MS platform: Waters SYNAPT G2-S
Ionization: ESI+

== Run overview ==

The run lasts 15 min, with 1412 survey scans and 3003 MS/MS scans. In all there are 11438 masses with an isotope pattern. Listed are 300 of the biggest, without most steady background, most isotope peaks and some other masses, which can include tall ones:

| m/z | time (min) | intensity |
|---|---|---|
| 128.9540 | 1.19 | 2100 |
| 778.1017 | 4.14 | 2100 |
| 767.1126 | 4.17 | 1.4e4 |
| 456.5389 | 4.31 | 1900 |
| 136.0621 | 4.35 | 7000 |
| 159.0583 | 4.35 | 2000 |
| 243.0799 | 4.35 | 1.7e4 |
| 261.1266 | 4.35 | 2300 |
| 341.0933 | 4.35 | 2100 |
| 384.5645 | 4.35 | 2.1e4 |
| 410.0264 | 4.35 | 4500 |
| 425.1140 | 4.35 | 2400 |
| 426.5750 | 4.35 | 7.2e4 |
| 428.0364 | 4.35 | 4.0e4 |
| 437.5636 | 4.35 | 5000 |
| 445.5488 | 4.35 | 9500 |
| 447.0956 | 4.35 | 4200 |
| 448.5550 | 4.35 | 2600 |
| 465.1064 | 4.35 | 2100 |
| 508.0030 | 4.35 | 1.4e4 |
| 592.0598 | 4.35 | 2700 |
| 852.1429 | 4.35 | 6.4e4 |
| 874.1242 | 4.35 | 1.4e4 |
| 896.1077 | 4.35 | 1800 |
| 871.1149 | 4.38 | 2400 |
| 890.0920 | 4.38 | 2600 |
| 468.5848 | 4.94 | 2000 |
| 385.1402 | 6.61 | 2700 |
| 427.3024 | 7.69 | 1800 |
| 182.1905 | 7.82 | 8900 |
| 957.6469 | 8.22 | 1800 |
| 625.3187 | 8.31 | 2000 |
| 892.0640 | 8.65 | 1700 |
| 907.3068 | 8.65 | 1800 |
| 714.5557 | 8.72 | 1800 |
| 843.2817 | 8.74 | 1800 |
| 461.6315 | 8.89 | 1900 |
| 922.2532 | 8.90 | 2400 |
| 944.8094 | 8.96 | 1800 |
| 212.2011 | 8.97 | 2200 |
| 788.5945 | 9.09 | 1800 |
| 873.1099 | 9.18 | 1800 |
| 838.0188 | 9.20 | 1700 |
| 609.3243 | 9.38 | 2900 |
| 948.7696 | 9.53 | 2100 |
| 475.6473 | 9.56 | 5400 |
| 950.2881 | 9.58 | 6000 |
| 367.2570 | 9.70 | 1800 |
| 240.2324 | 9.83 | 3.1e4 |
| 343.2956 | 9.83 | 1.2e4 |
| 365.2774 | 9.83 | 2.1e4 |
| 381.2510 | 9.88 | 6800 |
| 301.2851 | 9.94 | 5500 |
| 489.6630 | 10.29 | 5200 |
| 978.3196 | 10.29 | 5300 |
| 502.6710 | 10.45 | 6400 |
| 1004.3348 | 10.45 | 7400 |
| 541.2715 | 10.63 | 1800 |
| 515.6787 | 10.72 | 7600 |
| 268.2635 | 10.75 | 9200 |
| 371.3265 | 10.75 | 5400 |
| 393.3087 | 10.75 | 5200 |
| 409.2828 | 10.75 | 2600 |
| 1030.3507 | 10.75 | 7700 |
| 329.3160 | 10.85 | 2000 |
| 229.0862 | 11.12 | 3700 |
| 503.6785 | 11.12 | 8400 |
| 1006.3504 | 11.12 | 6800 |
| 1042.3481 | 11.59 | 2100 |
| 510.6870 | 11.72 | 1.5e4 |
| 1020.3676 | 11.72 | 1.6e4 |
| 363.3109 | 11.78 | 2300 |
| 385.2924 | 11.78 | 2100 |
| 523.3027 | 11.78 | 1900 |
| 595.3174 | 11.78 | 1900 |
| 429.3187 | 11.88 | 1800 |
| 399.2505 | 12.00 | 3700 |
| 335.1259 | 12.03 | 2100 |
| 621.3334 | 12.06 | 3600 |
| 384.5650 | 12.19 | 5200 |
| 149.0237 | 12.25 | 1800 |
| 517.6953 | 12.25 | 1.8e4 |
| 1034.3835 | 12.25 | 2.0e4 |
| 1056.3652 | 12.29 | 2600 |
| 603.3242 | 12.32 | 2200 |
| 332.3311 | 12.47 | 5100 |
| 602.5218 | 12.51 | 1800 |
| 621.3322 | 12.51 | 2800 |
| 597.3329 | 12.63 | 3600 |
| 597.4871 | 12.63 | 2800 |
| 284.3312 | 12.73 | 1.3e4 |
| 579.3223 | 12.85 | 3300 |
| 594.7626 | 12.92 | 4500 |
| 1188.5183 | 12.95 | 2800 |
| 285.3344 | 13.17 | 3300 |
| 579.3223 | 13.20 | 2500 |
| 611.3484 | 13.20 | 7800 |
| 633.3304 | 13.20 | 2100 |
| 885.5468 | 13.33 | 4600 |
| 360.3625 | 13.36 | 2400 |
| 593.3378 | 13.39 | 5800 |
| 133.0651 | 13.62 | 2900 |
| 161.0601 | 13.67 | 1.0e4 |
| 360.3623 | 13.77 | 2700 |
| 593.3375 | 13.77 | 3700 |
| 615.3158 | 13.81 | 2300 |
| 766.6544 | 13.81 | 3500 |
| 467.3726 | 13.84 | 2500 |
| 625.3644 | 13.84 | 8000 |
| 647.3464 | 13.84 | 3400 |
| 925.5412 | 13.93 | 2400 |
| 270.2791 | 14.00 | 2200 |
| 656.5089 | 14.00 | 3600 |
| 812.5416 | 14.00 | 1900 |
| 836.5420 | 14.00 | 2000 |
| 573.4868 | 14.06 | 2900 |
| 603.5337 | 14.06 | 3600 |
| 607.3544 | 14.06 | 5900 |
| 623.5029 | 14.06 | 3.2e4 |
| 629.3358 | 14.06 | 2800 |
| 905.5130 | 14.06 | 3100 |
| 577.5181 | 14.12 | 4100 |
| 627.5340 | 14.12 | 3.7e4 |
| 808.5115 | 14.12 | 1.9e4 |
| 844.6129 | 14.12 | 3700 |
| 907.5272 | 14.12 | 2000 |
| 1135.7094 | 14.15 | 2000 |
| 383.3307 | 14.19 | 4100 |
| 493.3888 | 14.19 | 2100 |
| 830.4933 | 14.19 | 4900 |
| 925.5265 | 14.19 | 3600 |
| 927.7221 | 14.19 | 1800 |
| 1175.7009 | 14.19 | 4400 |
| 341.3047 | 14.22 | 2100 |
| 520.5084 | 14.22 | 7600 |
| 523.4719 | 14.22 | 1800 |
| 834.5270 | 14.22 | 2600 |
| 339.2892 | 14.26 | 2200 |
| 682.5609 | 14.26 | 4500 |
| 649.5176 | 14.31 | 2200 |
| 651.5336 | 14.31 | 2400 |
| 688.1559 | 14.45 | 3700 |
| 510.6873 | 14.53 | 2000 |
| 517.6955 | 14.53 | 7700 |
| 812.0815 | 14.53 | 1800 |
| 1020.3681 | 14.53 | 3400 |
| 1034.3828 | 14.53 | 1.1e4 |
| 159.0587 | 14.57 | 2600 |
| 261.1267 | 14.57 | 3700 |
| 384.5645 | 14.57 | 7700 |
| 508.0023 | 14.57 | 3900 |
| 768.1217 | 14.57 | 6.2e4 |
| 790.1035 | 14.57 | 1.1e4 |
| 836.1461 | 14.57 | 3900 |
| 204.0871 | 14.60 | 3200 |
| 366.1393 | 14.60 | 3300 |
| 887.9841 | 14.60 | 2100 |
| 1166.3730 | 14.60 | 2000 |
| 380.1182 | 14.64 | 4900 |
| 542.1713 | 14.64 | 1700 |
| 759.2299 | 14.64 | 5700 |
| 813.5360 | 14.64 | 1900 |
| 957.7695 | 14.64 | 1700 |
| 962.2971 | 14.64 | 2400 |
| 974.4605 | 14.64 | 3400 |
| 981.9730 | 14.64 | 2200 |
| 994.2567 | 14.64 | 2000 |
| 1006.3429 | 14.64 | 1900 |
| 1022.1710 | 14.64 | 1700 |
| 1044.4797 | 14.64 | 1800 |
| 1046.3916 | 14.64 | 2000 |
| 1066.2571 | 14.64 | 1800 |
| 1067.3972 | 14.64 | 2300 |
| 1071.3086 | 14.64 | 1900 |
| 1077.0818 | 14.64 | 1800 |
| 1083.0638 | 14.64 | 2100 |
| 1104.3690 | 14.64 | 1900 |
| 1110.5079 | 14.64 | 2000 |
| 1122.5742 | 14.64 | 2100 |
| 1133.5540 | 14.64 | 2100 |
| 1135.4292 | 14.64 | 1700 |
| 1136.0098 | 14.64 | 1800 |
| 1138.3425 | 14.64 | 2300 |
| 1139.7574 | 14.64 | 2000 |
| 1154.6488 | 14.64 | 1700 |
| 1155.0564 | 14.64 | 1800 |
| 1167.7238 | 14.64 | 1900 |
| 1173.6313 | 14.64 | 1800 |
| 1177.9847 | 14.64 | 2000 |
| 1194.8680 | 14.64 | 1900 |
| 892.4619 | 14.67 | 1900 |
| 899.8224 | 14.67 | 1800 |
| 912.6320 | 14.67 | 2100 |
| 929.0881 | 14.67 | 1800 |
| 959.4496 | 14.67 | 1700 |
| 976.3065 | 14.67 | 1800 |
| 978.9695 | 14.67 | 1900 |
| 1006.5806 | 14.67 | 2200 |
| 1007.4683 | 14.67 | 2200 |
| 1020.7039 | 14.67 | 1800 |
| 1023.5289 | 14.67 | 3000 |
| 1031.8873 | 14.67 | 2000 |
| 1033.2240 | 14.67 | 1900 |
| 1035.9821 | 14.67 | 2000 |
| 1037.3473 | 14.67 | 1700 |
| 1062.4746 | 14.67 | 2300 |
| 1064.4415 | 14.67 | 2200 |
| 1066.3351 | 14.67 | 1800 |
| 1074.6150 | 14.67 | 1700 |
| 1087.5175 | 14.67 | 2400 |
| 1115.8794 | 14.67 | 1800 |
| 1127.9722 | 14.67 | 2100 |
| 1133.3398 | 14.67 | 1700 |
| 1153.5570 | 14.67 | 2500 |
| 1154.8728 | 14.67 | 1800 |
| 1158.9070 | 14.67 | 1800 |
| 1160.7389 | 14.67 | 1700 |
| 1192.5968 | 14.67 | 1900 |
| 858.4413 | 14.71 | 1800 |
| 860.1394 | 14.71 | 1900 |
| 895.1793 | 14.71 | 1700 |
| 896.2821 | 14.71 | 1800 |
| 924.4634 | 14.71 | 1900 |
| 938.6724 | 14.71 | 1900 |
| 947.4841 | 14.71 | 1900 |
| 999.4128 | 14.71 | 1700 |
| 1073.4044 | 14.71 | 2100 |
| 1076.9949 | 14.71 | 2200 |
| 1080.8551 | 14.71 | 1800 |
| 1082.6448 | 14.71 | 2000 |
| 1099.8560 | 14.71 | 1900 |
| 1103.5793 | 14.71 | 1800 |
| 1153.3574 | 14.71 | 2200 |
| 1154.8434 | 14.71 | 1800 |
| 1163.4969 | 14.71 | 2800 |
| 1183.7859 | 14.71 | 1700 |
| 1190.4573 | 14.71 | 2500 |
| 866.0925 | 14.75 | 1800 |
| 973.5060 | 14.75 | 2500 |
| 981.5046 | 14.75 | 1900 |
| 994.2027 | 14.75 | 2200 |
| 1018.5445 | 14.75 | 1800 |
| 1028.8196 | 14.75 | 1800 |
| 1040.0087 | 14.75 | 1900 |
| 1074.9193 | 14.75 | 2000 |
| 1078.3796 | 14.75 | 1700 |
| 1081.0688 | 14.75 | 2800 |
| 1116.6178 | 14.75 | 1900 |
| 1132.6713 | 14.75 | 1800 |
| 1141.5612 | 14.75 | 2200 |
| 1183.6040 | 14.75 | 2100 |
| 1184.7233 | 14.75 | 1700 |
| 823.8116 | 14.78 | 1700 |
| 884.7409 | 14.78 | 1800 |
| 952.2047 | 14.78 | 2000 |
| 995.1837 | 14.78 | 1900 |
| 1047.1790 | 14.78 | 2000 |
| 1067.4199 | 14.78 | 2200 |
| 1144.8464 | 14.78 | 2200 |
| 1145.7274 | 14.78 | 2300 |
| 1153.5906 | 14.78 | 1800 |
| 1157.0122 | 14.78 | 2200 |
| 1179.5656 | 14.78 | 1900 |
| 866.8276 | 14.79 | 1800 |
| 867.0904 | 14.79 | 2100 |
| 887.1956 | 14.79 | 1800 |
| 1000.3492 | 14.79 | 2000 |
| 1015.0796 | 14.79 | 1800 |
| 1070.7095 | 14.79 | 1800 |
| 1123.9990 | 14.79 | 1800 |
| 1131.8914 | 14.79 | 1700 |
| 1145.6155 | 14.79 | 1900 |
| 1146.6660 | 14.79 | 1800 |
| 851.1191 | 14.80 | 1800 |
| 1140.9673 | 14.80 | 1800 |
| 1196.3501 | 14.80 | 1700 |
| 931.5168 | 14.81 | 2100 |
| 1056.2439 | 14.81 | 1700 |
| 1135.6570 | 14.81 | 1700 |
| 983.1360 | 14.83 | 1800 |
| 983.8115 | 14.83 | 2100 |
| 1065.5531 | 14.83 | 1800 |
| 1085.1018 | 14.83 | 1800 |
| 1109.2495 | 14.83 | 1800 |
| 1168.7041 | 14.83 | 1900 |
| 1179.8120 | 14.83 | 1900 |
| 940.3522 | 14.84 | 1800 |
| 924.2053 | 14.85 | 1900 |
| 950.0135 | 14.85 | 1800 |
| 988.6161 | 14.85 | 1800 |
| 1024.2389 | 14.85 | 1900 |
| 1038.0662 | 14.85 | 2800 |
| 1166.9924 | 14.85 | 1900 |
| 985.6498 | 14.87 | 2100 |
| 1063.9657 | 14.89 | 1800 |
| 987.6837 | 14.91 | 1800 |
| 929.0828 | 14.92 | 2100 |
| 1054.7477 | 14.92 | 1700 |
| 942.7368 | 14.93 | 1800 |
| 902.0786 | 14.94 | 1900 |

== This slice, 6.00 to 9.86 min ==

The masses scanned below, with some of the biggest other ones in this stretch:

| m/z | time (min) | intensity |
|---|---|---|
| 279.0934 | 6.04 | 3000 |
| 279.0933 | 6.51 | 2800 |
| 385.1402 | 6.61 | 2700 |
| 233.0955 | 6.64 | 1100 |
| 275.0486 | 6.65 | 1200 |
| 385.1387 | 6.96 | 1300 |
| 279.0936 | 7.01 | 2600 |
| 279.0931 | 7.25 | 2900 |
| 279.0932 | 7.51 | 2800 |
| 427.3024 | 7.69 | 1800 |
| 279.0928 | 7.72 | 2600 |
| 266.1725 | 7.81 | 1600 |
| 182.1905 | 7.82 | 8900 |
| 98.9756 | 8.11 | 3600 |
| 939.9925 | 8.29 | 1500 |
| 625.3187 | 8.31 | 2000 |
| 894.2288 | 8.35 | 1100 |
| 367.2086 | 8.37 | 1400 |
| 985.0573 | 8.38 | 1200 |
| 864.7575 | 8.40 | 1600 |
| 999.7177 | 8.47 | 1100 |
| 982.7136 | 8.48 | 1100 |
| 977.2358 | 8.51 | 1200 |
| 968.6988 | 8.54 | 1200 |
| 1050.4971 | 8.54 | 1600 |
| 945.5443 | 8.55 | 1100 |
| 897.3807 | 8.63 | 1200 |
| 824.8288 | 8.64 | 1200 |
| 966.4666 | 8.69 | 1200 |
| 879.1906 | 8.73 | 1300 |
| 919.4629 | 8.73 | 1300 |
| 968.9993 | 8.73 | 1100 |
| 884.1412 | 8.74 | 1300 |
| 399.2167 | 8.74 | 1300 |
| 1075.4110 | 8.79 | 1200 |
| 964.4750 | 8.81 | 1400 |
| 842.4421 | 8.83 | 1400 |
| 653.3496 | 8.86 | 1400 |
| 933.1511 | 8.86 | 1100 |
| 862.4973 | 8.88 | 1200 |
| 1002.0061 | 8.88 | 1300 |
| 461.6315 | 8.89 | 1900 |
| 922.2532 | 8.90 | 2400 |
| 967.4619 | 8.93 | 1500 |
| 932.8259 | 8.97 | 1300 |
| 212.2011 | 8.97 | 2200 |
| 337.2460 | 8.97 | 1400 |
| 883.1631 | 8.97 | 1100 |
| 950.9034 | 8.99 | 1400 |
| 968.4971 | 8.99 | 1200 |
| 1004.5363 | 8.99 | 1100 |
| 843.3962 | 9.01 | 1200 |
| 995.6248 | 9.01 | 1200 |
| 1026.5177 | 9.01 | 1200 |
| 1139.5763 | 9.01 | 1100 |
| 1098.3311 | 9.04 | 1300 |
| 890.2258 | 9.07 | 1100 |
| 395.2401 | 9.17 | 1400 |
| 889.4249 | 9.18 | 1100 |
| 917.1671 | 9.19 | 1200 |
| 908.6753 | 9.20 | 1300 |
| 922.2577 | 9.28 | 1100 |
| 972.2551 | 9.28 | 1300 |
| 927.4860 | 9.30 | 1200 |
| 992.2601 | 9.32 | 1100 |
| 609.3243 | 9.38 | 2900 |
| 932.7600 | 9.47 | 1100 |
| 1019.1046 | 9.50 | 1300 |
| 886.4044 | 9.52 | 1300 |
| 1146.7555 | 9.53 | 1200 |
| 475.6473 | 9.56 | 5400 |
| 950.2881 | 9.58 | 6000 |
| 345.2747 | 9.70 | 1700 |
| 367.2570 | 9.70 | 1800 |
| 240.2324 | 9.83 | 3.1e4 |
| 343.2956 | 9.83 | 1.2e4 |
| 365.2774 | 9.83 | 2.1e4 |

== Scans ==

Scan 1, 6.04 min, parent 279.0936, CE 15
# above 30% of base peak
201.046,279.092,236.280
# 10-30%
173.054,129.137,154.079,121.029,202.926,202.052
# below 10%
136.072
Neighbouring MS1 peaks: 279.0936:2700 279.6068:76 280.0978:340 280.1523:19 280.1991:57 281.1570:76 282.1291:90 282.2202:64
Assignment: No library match. No formula scored well. Mass differences fit C6H6 to 201.046.

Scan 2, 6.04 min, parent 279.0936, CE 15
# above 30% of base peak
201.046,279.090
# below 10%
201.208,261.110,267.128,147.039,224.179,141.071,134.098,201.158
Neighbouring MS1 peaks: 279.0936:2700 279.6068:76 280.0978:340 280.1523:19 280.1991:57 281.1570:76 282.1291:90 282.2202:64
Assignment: Tentatively Triphenylphosphine oxide, O=P(c1ccccc1)(c1ccccc1)c1ccccc1 (C18H15OP, [M+H]+). Likely class: Benzene and substituted derivatives.
Peak assignments:
279.090: C18H16OP+ precursor
201.046: C12H10OP+
Possible structures for C18H15OP [M+H]+ (probability):
54% Triphenylphosphine oxide, O=P(c1ccccc1)(c1ccccc1)c1ccccc1
46% none of these

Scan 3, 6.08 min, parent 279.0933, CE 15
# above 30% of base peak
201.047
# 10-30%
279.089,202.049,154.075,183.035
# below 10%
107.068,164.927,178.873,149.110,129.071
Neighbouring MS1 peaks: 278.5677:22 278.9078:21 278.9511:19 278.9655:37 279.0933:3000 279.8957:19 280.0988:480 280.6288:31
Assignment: Ion C18H16OP+, likely [M+H]+ of C18H15OP; structure open. Likely class: Benzene and substituted derivatives. A better scan would help confirm this.
Peak assignments:
279.089: C18H16OP+ precursor
201.047: C12H10OP+
Possible structures for C18H15OP [M+H]+ (probability):
10% Triphenylphosphine oxide, O=P(c1ccccc1)(c1ccccc1)c1ccccc1
90% none of these

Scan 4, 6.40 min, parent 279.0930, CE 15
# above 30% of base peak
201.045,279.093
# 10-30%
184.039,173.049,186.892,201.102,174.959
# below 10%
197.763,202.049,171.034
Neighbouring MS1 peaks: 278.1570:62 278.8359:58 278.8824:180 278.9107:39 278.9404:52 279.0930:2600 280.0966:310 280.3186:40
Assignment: [M+H]+ of C18H15OP, probably Triphenylphosphine oxide, O=P(c1ccccc1)(c1ccccc1)c1ccccc1. Likely class: Benzene and substituted derivatives.
Peak assignments:
279.093: C18H16OP+ precursor
201.045: C12H10OP+ from *P(=O)(c1ccccc1)c1ccccc1
Possible structures for C18H15OP [M+H]+ (probability):
86% Triphenylphosphine oxide, O=P(c1ccccc1)(c1ccccc1)c1ccccc1
14% none of these

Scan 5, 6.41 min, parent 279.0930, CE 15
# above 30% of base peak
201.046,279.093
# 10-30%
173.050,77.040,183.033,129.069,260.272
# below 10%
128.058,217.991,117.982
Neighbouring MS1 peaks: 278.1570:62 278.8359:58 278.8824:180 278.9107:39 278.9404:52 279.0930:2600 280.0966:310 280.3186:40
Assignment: Tentatively Triphenylphosphine oxide, O=P(c1ccccc1)(c1ccccc1)c1ccccc1 (C18H15OP, [M+H]+). Likely class: Benzene and substituted derivatives.
Peak assignments:
279.093: C18H16OP+ precursor
201.046: C12H10OP+
Possible structures for C18H15OP [M+H]+ (probability):
68% Triphenylphosphine oxide, O=P(c1ccccc1)(c1ccccc1)c1ccccc1
32% none of these

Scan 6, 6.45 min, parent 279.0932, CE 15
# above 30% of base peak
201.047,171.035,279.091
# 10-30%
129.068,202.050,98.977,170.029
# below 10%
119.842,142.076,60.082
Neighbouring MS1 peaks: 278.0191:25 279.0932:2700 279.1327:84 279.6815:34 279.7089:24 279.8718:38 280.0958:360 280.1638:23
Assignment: Tentatively Triphenylphosphine oxide, O=P(c1ccccc1)(c1ccccc1)c1ccccc1 (C18H15OP, [M+H]+). Likely class: Benzene and substituted derivatives.
Peak assignments:
279.091: C18H16OP+ precursor
201.047: C12H10OP+
Possible structures for C18H15OP [M+H]+ (probability):
68% Triphenylphosphine oxide, O=P(c1ccccc1)(c1ccccc1)c1ccccc1
32% none of these

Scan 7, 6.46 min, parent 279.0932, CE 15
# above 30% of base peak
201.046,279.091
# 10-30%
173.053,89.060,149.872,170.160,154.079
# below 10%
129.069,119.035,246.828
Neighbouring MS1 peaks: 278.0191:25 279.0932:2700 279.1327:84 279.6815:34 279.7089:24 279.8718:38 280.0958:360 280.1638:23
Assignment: [M+H]+ of C18H15OP, probably Triphenylphosphine oxide, O=P(c1ccccc1)(c1ccccc1)c1ccccc1. A better scan would help confirm this.
Peak assignments:
279.091: C18H16OP+ precursor
201.046: C12H10OP+ from *P(=O)(c1ccccc1)c1ccccc1
Possible structures for C18H15OP [M+H]+ (probability):
81% Triphenylphosphine oxide, O=P(c1ccccc1)(c1ccccc1)c1ccccc1
19% none of these

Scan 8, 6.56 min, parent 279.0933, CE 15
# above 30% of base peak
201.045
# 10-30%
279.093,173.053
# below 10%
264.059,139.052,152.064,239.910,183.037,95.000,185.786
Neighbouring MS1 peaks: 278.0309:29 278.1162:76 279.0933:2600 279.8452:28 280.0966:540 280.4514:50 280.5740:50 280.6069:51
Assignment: [M+H]+ of C18H15OP, probably Triphenylphosphine oxide, O=P(c1ccccc1)(c1ccccc1)c1ccccc1. Likely class: Benzene and substituted derivatives.
Peak assignments:
279.093: C18H16OP+ precursor
201.045: C12H10OP+ from *P(=O)(c1ccccc1)c1ccccc1
Possible structures for C18H15OP [M+H]+ (probability):
87% Triphenylphosphine oxide, O=P(c1ccccc1)(c1ccccc1)c1ccccc1
13% none of these

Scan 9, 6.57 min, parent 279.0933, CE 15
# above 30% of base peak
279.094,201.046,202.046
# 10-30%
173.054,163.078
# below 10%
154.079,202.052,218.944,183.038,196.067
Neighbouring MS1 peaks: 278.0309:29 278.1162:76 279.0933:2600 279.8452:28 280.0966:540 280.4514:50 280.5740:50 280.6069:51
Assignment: The ion is C18H16OP+. A better scan would help confirm this.

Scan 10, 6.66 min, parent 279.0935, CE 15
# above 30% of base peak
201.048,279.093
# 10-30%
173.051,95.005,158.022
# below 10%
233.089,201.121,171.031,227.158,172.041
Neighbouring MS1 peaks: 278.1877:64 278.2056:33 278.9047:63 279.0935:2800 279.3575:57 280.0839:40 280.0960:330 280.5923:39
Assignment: The ion is C18H16OP+. A better scan would help confirm this.

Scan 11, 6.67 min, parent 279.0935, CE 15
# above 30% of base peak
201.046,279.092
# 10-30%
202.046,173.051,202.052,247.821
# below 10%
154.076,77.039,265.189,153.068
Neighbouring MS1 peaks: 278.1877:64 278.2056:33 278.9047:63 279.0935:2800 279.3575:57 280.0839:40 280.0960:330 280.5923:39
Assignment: Tentatively Triphenylphosphine oxide, O=P(c1ccccc1)(c1ccccc1)c1ccccc1 (C18H15OP, [M+H]+). Likely class: Benzene and substituted derivatives.
Peak assignments:
279.092: C18H16OP+ precursor
201.046: C12H10OP+
Possible structures for C18H15OP [M+H]+ (probability):
70% Triphenylphosphine oxide, O=P(c1ccccc1)(c1ccccc1)c1ccccc1
30% none of these

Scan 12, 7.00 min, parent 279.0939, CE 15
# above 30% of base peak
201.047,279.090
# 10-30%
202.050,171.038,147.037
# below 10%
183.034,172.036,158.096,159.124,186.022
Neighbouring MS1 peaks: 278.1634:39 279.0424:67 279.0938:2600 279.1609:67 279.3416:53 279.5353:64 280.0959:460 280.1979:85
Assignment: Tentatively Triphenylphosphine oxide, O=P(c1ccccc1)(c1ccccc1)c1ccccc1 (C18H15OP, [M+H]+). Likely class: Benzene and substituted derivatives.
Peak assignments:
279.090: C18H16OP+ precursor
201.047: C12H10OP+
Possible structures for C18H15OP [M+H]+ (probability):
70% Triphenylphosphine oxide, O=P(c1ccccc1)(c1ccccc1)c1ccccc1
30% none of these

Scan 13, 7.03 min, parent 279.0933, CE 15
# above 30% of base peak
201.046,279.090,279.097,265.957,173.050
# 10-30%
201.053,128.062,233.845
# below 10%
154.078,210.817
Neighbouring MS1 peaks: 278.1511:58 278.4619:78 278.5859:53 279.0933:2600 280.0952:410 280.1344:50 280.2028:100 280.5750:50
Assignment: [M+H]+ of C18H15OP, probably Triphenylphosphine oxide, O=P(c1ccccc1)(c1ccccc1)c1ccccc1. Likely class: Benzene and substituted derivatives.
Peak assignments:
279.090: C18H16OP+ precursor
201.046: C12H10OP+ from *P(=O)(c1ccccc1)c1ccccc1
Possible structures for C18H15OP [M+H]+ (probability):
87% Triphenylphosphine oxide, O=P(c1ccccc1)(c1ccccc1)c1ccccc1
13% none of these

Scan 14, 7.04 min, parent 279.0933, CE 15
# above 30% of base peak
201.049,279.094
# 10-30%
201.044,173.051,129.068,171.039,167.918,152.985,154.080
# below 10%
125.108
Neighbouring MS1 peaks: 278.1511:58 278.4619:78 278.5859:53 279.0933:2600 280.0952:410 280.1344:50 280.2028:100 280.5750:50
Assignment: The ion is C18H16OP+. A better scan would help confirm this.

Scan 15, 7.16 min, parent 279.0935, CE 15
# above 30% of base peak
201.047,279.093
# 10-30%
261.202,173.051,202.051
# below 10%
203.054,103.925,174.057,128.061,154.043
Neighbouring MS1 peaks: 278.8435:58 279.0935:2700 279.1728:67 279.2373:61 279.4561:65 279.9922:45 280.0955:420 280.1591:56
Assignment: Tentatively Triphenylphosphine oxide, O=P(c1ccccc1)(c1ccccc1)c1ccccc1 (C18H15OP, [M+H]+). Likely class: Benzene and substituted derivatives.
Peak assignments:
279.093: C18H16OP+ precursor
201.047: C12H10OP+
Possible structures for C18H15OP [M+H]+ (probability):
68% Triphenylphosphine oxide, O=P(c1ccccc1)(c1ccccc1)c1ccccc1
32% none of these

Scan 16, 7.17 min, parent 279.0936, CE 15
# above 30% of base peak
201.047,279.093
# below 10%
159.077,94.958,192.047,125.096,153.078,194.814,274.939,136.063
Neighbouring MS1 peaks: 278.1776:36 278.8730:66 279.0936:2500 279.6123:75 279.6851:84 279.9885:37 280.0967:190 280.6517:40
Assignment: [M+H]+ of C18H15OP, probably Triphenylphosphine oxide, O=P(c1ccccc1)(c1ccccc1)c1ccccc1. Likely class: Benzene and substituted derivatives.
Peak assignments:
279.093: C18H16OP+ precursor
201.047: C12H10OP+ from *P(=O)(c1ccccc1)c1ccccc1
Possible structures for C18H15OP [M+H]+ (probability):
87% Triphenylphosphine oxide, O=P(c1ccccc1)(c1ccccc1)c1ccccc1
13% none of these

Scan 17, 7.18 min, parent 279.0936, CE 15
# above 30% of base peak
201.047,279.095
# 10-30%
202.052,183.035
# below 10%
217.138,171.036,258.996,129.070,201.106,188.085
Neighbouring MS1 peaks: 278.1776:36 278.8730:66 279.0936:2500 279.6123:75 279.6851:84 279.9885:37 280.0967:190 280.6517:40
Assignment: [M+H]+ of C18H15OP, probably Triphenylphosphine oxide, O=P(c1ccccc1)(c1ccccc1)c1ccccc1. Likely class: Benzene and substituted derivatives.
Peak assignments:
279.095: C18H16OP+ precursor
201.047: C12H10OP+ from *P(=O)(c1ccccc1)c1ccccc1
Possible structures for C18H15OP [M+H]+ (probability):
72% Triphenylphosphine oxide, O=P(c1ccccc1)(c1ccccc1)c1ccccc1
28% none of these

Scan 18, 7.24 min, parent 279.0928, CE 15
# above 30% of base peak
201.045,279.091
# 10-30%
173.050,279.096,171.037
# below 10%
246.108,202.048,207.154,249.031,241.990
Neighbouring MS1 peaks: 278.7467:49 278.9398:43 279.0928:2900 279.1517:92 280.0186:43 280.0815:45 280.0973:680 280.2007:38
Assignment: Ion C18H16OP+, likely [M+H]+ of C18H15OP; structure open. Likely class: Benzene and substituted derivatives. A better scan would help confirm this.
Peak assignments:
279.091: C18H16OP+ precursor
201.045: C12H10OP+
Possible structures for C18H15OP [M+H]+ (probability):
10% Triphenylphosphine oxide, O=P(c1ccccc1)(c1ccccc1)c1ccccc1
90% none of these

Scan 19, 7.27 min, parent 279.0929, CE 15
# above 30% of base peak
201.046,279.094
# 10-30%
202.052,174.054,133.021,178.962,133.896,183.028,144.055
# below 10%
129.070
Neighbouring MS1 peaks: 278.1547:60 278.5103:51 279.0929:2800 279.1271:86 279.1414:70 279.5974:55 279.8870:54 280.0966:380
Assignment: Tentatively Triphenylphosphine oxide, O=P(c1ccccc1)(c1ccccc1)c1ccccc1 (C18H15OP, [M+H]+). Likely class: Benzene and substituted derivatives.
Peak assignments:
279.094: C18H16OP+ precursor
201.046: C12H10OP+
Possible structures for C18H15OP [M+H]+ (probability):
62% Triphenylphosphine oxide, O=P(c1ccccc1)(c1ccccc1)c1ccccc1
38% none of these

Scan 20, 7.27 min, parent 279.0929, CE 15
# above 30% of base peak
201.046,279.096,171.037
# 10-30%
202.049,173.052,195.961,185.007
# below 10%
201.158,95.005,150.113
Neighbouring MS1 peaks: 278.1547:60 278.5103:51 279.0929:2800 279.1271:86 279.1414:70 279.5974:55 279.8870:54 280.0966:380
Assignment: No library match. Ranked ion formulas (unconfirmed): C10H20N2O3PS+ 0.14. Mass differences fit C6H6 to 201.046.

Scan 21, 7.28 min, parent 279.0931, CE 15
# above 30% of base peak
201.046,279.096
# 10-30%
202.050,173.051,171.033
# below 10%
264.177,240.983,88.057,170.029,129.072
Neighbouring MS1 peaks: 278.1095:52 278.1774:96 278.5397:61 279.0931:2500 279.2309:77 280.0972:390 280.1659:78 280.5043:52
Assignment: [M+H]+ of C18H15OP, probably Triphenylphosphine oxide, O=P(c1ccccc1)(c1ccccc1)c1ccccc1.
Peak assignments:
201.046: C12H10OP+ from *P(=O)(c1ccccc1)c1ccccc1
Possible structures for C18H15OP [M+H]+ (probability):
70% Triphenylphosphine oxide, O=P(c1ccccc1)(c1ccccc1)c1ccccc1
30% none of these

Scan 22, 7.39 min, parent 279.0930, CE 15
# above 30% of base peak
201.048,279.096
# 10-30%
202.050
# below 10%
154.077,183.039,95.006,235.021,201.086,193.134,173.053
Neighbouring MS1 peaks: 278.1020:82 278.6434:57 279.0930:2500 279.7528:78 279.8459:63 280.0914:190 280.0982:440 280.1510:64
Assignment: The ion is C18H16OP+. A better scan would help confirm this.

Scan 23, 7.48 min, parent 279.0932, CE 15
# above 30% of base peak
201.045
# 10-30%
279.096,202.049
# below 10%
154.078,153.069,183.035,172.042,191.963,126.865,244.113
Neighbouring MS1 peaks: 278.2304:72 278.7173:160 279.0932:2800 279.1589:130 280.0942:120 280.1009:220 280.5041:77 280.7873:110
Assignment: Ion C18H16OP+, likely [M+H]+ of C18H15OP; structure open. Likely class: Benzene and substituted derivatives. A better scan would help confirm this.
Peak assignments:
201.045: C12H10OP+
Possible structures for C18H15OP [M+H]+ (probability):
10% Triphenylphosphine oxide, O=P(c1ccccc1)(c1ccccc1)c1ccccc1
90% none of these

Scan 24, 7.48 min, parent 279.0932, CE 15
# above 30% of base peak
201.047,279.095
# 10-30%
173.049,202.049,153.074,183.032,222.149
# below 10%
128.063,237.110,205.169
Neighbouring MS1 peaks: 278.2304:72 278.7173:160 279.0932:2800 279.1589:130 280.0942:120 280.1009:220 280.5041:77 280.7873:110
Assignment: Tentatively Triphenylphosphine oxide, O=P(c1ccccc1)(c1ccccc1)c1ccccc1 (C18H15OP, [M+H]+). Likely class: Benzene and substituted derivatives. A better scan would help confirm this.
Peak assignments:
279.095: C18H16OP+ precursor
201.047: C12H10OP+
Possible structures for C18H15OP [M+H]+ (probability):
67% Triphenylphosphine oxide, O=P(c1ccccc1)(c1ccccc1)c1ccccc1
33% none of these

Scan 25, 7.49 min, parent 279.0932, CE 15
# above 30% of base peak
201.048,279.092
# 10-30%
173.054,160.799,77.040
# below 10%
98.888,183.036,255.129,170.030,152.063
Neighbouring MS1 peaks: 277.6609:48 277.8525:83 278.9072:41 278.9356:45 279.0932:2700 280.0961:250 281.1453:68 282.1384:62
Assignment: [M+H]+ of C18H15OP, probably Triphenylphosphine oxide, O=P(c1ccccc1)(c1ccccc1)c1ccccc1. Likely class: Benzene and substituted derivatives. A better scan would help confirm this.
Peak assignments:
279.092: C18H16OP+ precursor
201.048: C12H10OP+ from *P(=O)(c1ccccc1)c1ccccc1
Possible structures for C18H15OP [M+H]+ (probability):
78% Triphenylphosphine oxide, O=P(c1ccccc1)(c1ccccc1)c1ccccc1
22% none of these

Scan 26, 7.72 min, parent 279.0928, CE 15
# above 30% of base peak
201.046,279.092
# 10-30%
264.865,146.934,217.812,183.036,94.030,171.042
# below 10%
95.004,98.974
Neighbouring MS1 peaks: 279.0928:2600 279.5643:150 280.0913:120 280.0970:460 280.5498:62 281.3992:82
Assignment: C18H15OP, seen as [M+H]+; assigned to Triphenylphosphine oxide, O=P(c1ccccc1)(c1ccccc1)c1ccccc1.
Peak assignments:
279.092: C18H16OP+ precursor
201.046: C12H10OP+ from *P(=O)(c1ccccc1)c1ccccc1
Possible structures for C18H15OP [M+H]+ (probability):
96% Triphenylphosphine oxide, O=P(c1ccccc1)(c1ccccc1)c1ccccc1
4% none of these

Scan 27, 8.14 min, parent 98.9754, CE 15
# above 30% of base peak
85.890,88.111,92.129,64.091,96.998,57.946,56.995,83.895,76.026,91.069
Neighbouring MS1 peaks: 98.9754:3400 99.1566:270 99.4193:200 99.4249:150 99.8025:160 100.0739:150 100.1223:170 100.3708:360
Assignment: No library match. No formula scored well.

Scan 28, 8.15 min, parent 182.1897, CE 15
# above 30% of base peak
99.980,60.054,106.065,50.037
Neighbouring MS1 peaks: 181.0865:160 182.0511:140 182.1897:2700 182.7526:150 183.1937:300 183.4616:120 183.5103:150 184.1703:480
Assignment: Tentative composition C12H24N+. A better scan would help confirm this. Much of the strong signal is not assigned to this ion.

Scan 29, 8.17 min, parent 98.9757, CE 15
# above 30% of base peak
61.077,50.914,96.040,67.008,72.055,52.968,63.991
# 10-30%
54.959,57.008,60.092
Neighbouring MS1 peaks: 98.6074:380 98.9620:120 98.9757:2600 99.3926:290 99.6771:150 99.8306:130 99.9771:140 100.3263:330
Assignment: Likely inorganic or metal-containing ion. A better scan would help confirm this.

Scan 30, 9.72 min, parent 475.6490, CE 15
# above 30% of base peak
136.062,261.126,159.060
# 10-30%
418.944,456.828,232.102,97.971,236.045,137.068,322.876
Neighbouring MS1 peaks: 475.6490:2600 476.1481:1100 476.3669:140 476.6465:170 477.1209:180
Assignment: Likely multiply charged ion. Another ion of the same compound would help confirm this.

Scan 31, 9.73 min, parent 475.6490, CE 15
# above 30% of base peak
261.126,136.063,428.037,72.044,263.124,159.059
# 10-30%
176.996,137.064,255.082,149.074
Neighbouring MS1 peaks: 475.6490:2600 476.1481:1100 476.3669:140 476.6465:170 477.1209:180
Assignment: Likely multiply charged ion. Another ion of the same compound would help confirm this.

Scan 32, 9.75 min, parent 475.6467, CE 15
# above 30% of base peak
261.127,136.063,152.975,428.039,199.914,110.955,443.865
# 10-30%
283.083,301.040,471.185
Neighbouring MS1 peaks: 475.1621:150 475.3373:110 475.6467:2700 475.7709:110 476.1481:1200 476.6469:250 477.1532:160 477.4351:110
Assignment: Likely multiply charged ion. Another ion of the same compound would help confirm this.

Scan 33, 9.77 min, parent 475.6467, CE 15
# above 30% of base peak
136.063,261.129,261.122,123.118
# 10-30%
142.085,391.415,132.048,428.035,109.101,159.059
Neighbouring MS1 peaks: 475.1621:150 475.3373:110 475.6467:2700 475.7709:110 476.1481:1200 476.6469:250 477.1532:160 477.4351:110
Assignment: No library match. No formula scored well.

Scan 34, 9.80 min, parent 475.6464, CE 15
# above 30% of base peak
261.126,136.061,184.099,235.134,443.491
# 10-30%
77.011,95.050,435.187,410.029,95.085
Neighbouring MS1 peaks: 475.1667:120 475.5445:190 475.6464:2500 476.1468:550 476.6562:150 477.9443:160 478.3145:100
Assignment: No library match. No formula scored well.

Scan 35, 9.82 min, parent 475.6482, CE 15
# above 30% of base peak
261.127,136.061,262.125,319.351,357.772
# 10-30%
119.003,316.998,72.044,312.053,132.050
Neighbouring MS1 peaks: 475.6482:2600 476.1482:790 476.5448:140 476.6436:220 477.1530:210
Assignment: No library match. No formula scored well.

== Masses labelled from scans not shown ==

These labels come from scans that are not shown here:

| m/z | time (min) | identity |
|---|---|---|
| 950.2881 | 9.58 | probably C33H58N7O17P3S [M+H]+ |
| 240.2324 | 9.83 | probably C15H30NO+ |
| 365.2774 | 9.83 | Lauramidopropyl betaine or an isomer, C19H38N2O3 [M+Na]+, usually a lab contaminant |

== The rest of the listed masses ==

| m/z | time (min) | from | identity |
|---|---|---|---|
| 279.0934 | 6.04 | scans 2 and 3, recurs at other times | tentatively Triphenylphosphine oxide, C18H15OP [M+H]+, usually a lab contaminant (perhaps background, or a peak's tail) |
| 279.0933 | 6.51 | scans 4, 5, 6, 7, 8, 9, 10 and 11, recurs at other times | likely Triphenylphosphine oxide, C18H15OP [M+H]+, usually a lab contaminant (perhaps background, or a peak's tail) |
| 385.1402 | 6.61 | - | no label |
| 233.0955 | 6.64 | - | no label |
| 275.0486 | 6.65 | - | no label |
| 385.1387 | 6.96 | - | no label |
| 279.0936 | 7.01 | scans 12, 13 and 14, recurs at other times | likely Triphenylphosphine oxide, C18H15OP [M+H]+, usually a lab contaminant (perhaps background, or a peak's tail) |
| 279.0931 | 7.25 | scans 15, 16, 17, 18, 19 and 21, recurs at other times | likely Triphenylphosphine oxide, C18H15OP [M+H]+, usually a lab contaminant (perhaps background, or a peak's tail) |
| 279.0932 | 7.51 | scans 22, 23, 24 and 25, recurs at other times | likely Triphenylphosphine oxide, C18H15OP [M+H]+, usually a lab contaminant (perhaps background, or a peak's tail) |
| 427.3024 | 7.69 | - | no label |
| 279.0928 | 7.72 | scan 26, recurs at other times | Triphenylphosphine oxide, C18H15OP [M+H]+, usually a lab contaminant (perhaps background, or a peak's tail) |
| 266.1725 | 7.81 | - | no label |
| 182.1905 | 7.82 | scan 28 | tentatively C12H24N+ (the spectrum may be mixed) |
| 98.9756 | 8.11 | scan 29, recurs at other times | probably an inorganic or metal-containing ion (perhaps background, or a peak's tail) |
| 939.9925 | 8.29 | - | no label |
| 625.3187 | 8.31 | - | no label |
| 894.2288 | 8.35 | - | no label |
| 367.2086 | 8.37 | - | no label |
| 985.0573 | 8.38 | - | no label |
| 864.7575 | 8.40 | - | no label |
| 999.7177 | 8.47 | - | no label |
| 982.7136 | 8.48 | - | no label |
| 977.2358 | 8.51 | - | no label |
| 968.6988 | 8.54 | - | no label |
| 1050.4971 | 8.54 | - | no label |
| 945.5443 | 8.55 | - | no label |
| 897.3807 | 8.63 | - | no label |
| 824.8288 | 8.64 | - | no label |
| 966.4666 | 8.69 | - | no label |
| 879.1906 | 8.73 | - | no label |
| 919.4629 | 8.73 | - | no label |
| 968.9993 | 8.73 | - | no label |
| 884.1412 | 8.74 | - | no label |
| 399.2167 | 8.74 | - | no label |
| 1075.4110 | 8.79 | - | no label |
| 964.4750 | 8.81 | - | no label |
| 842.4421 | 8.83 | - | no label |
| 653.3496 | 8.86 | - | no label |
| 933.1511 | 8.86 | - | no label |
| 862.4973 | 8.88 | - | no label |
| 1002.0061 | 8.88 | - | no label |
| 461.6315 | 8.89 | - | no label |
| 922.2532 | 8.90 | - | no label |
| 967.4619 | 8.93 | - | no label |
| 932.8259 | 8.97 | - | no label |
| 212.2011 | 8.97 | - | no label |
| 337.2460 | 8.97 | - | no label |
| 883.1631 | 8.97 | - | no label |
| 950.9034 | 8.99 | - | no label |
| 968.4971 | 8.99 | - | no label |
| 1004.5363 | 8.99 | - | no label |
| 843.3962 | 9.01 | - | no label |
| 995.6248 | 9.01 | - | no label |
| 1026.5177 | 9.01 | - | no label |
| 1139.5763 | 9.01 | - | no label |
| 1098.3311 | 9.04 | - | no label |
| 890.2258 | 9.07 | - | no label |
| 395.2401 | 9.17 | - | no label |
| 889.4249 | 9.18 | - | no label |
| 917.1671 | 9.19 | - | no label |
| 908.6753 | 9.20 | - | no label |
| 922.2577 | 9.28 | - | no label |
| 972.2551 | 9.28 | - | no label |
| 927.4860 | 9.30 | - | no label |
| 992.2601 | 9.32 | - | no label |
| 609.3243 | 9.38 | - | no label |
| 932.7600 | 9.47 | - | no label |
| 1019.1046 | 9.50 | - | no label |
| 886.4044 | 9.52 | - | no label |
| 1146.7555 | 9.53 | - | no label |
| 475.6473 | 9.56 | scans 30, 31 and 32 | probably a multiply charged ion |
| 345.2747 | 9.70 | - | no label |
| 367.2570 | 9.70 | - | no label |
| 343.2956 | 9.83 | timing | probably [M+H]+ of the molecule that gives 365.2774 (Lauramidopropyl betaine or an isomer), usually a lab contaminant |

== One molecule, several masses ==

- At 9.83 min, 2 masses probably come from one molecule, Lauramidopropyl betaine or an isomer (C19H38N2O3), usually a lab contaminant: 365.2774 [M+Na]+ and 343.2956 [M+H]+.